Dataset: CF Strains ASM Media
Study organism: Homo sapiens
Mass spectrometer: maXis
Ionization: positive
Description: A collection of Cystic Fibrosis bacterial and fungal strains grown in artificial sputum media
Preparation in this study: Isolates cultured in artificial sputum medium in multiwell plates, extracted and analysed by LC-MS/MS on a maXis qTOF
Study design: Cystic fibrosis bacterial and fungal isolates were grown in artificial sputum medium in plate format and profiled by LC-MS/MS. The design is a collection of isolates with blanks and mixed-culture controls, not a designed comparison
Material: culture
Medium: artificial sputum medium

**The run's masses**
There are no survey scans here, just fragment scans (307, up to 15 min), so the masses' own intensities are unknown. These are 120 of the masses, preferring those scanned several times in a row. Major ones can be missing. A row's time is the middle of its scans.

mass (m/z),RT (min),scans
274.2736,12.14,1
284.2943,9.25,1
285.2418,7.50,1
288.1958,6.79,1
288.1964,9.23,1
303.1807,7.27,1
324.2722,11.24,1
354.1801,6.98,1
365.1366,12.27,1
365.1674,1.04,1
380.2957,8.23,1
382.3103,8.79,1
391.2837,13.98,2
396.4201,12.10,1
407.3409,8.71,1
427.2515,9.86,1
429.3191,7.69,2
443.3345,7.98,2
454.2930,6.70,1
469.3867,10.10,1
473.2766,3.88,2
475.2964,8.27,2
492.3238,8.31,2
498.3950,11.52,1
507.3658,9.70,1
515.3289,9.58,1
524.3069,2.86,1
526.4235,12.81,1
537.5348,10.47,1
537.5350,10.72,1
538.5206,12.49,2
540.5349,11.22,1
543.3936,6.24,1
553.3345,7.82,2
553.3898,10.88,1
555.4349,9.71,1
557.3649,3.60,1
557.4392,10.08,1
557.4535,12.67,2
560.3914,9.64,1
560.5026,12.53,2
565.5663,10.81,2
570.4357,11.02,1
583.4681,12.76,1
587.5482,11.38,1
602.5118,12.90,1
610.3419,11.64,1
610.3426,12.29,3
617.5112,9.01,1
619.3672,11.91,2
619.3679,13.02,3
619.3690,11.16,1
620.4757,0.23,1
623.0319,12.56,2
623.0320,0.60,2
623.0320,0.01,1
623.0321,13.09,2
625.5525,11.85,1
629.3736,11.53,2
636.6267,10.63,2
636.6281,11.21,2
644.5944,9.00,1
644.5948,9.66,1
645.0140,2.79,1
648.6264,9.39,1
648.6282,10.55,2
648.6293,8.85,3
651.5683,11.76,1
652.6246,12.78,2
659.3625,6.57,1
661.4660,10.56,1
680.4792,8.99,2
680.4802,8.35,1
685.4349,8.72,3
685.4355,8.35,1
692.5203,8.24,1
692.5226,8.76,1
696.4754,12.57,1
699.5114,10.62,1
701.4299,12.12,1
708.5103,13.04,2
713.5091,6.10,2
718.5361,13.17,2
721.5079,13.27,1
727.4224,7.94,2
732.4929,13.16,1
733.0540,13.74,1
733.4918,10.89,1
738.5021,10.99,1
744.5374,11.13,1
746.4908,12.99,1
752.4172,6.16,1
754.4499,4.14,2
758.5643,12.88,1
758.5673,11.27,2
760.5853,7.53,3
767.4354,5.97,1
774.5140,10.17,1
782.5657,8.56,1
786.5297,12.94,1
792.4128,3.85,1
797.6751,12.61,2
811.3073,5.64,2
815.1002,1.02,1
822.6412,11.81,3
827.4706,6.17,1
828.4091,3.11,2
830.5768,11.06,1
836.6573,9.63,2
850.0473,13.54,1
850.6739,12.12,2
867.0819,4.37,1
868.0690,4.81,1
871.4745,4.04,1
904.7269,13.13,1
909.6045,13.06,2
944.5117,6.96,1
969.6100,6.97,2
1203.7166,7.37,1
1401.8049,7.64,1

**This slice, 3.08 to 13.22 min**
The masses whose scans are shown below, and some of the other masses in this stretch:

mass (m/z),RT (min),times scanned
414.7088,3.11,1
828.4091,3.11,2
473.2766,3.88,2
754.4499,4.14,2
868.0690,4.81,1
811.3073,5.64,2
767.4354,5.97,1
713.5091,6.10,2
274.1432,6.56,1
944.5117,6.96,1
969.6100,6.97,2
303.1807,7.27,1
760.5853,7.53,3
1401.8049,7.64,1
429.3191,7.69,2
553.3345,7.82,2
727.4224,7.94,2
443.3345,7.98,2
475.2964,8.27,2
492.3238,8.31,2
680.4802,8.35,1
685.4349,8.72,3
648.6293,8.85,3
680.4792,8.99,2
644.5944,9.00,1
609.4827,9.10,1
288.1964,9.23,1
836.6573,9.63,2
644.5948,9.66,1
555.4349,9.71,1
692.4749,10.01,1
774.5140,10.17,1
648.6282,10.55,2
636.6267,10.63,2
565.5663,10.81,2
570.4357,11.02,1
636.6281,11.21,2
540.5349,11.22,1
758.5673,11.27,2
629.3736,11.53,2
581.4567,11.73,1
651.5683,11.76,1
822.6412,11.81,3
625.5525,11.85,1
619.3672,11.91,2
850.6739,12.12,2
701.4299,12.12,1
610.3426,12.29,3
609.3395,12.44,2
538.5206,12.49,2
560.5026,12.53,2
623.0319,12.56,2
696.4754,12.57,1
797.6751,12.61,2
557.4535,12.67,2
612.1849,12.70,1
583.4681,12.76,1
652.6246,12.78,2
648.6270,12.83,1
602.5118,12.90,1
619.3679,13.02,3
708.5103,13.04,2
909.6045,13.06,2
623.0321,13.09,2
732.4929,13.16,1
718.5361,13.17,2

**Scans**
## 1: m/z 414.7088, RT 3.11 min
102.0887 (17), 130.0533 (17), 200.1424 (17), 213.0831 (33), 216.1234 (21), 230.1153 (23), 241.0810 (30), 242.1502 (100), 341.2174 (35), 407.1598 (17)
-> Not annotated.

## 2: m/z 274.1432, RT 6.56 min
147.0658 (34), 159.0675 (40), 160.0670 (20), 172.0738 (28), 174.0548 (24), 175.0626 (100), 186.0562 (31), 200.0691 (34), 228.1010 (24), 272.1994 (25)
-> C16H20NO3+; most likely C16H19NO3 as [M+H]+. No structure assigned.
Peak formulas, by exact mass:
228.1010 C14H14NO2+ loss of C2H6O
200.0691 C12H10NO2+ loss of C4H10O
186.0562 C11H8NO2+ loss of C5H12O
174.0548 C10H8NO2+
Chance of each structure for C16H20NO3 [M]+:
Platydesminium, COc1c2c([n+](C)c3ccccc13)OC(C(C)(C)O)C2 0.13
COc1c2c([n+](C)c3ccccc13)OC(C)(C)C(O)C2 0.06
something else 0.81

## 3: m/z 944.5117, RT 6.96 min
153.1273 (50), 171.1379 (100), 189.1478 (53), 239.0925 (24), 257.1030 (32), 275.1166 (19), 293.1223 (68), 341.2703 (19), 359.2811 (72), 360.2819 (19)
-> Not annotated.

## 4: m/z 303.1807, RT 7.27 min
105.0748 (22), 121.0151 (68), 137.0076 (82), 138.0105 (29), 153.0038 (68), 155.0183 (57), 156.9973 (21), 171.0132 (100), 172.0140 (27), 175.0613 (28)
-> No confident match or formula.

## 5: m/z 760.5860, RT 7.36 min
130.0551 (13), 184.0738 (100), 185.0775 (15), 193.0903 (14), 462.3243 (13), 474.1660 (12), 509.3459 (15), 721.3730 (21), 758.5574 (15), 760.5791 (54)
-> phosphatidylcholine; PC 34:1; C42H82NO8P; [M+H]+. Sum composition; the individual chains are not resolved.
Peak formulas, by exact mass:
760.5791 C42H83NO8P+ (precursor)
184.0738 C5H15NO4P+

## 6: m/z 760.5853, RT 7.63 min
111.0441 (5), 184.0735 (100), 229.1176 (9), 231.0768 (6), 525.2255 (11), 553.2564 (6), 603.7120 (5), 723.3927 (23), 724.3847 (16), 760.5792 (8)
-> phosphatidylcholine; PC 34:1; C42H82NO8P; [M+H]+.
Peak formulas, by exact mass:
760.5792 C42H83NO8P+ (precursor)
231.0768 C10H16O4P+
184.0735 C5H15NO4P+
111.0441 C6H7O2+

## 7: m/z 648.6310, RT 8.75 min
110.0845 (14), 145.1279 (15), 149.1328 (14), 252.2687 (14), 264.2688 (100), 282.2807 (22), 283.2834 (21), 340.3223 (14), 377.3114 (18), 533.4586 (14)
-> ceramide; Cer 18:1;O2/24:1; C42H81NO3; [M+H]+.
Peak formulas, by exact mass:
340.3223 C21H42NO2+
282.2807 C18H36NO+
264.2688 C18H34N+
252.2687 C17H34N+
149.1328 C11H17+

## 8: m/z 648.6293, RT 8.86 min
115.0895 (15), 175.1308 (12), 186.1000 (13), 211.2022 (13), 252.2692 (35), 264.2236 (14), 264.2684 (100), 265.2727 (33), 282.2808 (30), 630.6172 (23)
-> ceramide; Cer 18:1;O2/24:1; C42H81NO3; [M+H]+. Double-bond positions are not determined.
Peak formulas, by exact mass:
630.6172 C42H80NO2+ loss of H2O
282.2808 C18H36NO+
264.2684 C18H34N+
252.2692 C17H34N+

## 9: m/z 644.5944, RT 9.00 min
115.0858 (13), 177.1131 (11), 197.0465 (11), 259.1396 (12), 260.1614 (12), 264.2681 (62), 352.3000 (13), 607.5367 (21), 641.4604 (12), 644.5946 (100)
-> Ion formula probably C40H79NNaO3+. This ion alone may not settle the call.

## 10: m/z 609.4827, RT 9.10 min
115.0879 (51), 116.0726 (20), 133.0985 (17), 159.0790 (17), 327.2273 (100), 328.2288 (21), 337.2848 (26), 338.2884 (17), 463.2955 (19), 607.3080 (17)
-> Fragments with one fitting formula: 115.0879 C5H11N2O+.

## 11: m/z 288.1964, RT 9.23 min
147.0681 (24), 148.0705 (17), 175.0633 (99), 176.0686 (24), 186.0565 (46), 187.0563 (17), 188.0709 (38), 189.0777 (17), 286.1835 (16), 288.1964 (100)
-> Composition C18H26NO2+; not identified further.
Peak formulas, by exact mass:
288.1964 C18H26NO2+ (precursor)
188.0709 C11H10NO2+

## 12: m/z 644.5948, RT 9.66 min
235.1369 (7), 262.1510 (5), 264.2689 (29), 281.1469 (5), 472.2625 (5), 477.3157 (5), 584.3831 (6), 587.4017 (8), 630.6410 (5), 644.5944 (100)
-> Composition C40H79NNaO3+; not identified further. This ion alone may not settle the call.

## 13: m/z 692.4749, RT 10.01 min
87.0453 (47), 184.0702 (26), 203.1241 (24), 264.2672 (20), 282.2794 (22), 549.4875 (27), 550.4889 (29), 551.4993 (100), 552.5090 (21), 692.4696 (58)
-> Fragments with one fitting formula: 87.0453 C4H7O2+.

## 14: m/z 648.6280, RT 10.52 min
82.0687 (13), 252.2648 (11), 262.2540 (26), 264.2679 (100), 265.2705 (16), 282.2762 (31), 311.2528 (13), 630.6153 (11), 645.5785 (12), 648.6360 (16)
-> Fragments are those of a ceramide. Mass fits Cer 18:1;O2/24:1, C42H81NO3, as [M+H]+.
Peak formulas, by exact mass:
648.6360 C42H82NO3+ (precursor)
630.6153 C42H80NO2+ loss of H2O
264.2679 C18H34N+
262.2540 C18H32N+

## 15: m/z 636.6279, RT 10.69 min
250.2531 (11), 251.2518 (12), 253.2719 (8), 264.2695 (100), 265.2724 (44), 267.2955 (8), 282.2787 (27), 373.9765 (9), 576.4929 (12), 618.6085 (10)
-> Level 3: Cer 18:1;O2/23:0 | C41H81NO3 | [M+H]+.
Peak formulas, by exact mass:
282.2787 C18H36NO+
264.2695 C18H34N+
250.2531 C17H32N+

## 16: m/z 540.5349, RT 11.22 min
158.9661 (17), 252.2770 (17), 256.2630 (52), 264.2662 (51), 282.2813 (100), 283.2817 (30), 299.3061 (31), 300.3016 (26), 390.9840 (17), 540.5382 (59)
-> Ion formula probably C34H70NO3+. Some main peaks are unassigned, so the spectrum may be mixed.

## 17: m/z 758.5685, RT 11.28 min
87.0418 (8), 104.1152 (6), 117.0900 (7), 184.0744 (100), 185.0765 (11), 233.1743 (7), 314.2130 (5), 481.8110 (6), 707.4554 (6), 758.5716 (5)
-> Lipid PC 34:2 (C42H80NO8P, [M+H]+); chains and positions are not fixed.
Peak formulas, by exact mass:
758.5716 C42H81NO8P+ (precursor)
314.2130 C20H28NO2+
233.1743 C12H25O4+
117.0900 C6H13O2+

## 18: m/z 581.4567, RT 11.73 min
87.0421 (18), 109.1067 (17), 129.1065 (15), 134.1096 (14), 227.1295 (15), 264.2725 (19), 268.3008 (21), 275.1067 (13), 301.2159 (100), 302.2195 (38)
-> Ion formula probably C36H62NaO4+. The call may need more than this one scan.

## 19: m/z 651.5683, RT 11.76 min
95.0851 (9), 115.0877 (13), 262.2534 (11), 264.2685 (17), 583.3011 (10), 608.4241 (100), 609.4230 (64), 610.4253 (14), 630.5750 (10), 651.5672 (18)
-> Fragments with one fitting formula: 115.0877 C5H11N2O+.

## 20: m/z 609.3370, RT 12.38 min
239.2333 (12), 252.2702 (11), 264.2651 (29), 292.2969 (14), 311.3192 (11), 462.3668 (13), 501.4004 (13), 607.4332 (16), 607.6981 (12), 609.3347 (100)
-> No annotation.

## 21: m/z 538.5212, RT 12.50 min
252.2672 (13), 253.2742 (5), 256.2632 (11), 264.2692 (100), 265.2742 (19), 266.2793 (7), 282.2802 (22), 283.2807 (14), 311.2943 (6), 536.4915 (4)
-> ceramide; Cer 18:1;O2/16:0; C34H67NO3; [M+H]+. Double-bond positions are not determined.
Peak formulas, by exact mass:
311.2943 C20H39O2+
282.2802 C18H36NO+
264.2692 C18H34N+
256.2632 C16H34NO+
252.2672 C17H34N+

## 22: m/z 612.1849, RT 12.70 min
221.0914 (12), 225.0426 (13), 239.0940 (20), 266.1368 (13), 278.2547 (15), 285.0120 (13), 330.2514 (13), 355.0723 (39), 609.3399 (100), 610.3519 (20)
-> Not annotated.

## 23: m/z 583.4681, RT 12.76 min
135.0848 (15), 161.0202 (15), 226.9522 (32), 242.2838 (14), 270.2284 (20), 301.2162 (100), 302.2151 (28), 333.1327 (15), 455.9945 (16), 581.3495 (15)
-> Ion formula probably C38H63O4+. This scan alone may not settle the call. Some main peaks are unassigned, so the spectrum may be mixed.

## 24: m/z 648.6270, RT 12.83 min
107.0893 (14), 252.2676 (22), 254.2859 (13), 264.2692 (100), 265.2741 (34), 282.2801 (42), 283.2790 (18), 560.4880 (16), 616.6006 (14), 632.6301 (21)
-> [M+H]+ of Cer 18:1;O2/24:1, C42H81NO3 (rule-based lipid annotation).
Peak formulas, by exact mass:
616.6006 C41H78NO2+ loss of CH4O
282.2801 C18H36NO+
264.2692 C18H34N+
254.2859 C17H36N+
252.2676 C17H34N+

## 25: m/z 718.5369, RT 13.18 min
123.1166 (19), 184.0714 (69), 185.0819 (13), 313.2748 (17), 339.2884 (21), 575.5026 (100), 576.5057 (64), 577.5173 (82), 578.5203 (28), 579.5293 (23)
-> Composition C39H77NO8P+; not identified further.
Peak formulas, by exact mass:
577.5173 C37H69O4+
575.5026 C37H67O4+
339.2884 C21H39O3+
313.2748 C19H37O3+
185.0819 C9H13O4+
123.1166 C9H15+

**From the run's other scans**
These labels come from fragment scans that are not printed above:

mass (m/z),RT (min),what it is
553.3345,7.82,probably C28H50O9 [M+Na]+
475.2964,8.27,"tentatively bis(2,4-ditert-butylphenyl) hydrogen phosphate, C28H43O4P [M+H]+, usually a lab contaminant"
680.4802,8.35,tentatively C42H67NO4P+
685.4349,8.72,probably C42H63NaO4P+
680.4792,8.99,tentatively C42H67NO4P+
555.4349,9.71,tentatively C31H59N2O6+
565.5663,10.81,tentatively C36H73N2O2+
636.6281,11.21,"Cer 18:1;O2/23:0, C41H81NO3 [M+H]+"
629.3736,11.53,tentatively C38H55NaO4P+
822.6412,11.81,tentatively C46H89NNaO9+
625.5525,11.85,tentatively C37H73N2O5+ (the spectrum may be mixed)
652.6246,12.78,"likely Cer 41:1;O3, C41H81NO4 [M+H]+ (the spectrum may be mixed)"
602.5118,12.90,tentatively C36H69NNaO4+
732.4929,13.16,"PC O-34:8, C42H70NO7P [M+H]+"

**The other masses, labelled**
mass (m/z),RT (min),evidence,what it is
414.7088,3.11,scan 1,unknown
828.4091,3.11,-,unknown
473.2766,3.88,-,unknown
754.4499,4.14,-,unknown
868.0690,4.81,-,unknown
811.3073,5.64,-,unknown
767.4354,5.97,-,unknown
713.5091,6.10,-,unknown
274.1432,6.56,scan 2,probably C16H19NO3 [M+H]+
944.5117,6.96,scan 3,unknown
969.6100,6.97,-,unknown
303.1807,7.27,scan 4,unknown
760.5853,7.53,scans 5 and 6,"PC 34:1, C42H82NO8P [M+H]+"
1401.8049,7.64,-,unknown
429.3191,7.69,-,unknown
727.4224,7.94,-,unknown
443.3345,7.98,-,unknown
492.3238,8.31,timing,"probably [M+NH4]+ of the molecule that gives 475.2964 (C28H43O4P), usually a lab contaminant"
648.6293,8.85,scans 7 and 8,"Cer 18:1;O2/24:1, C42H81NO3 [M+H]+"
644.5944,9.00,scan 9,tentatively C40H79NNaO3+
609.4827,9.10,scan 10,unknown
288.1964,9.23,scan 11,C18H26NO2+
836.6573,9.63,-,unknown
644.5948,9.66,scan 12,probably C40H79NNaO3+
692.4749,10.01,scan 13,unknown
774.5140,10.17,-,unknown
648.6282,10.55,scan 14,"Cer 18:1;O2/24:1, C42H81NO3 [M+H]+"
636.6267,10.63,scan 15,"Cer 18:1;O2/23:0, C41H81NO3 [M+H]+"
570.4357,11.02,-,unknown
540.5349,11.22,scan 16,tentatively C34H70NO3+ (the spectrum may be mixed)
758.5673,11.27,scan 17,"PC 34:2, C42H80NO8P [M+H]+"
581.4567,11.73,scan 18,tentatively C36H62NaO4+
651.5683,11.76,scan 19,unknown
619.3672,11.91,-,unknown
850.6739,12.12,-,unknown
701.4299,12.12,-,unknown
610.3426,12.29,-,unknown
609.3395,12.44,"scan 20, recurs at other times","unknown (perhaps background, or a peak's tail)"
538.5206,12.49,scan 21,"Cer 18:1;O2/16:0, C34H67NO3 [M+H]+"
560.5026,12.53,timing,probably [M+Na]+ of the molecule that gives 538.5206 (Cer 18:1;O2/16:0)
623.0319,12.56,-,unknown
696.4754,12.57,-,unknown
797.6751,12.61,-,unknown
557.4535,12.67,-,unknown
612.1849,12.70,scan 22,unknown
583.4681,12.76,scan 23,tentatively C38H63O4+ (the spectrum may be mixed)
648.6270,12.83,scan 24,"Cer 18:1;O2/24:1, C42H81NO3 [M+H]+"
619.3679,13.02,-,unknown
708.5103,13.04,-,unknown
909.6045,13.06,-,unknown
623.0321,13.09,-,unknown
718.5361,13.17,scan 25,C39H77NO8P+

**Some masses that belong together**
- At 8.27 min, 2 masses probably come from one molecule, tentatively bis(2,4-ditert-butylphenyl) hydrogen phosphate (C28H43O4P), usually a lab contaminant: 475.2964 [M+H]+ and 492.3238 [M+NH4]+.
- At 12.49 min, 2 masses probably come from one molecule, Cer 18:1;O2/16:0 (C34H67NO3): 538.5206 [M+H]+ and 560.5026 [M+Na]+.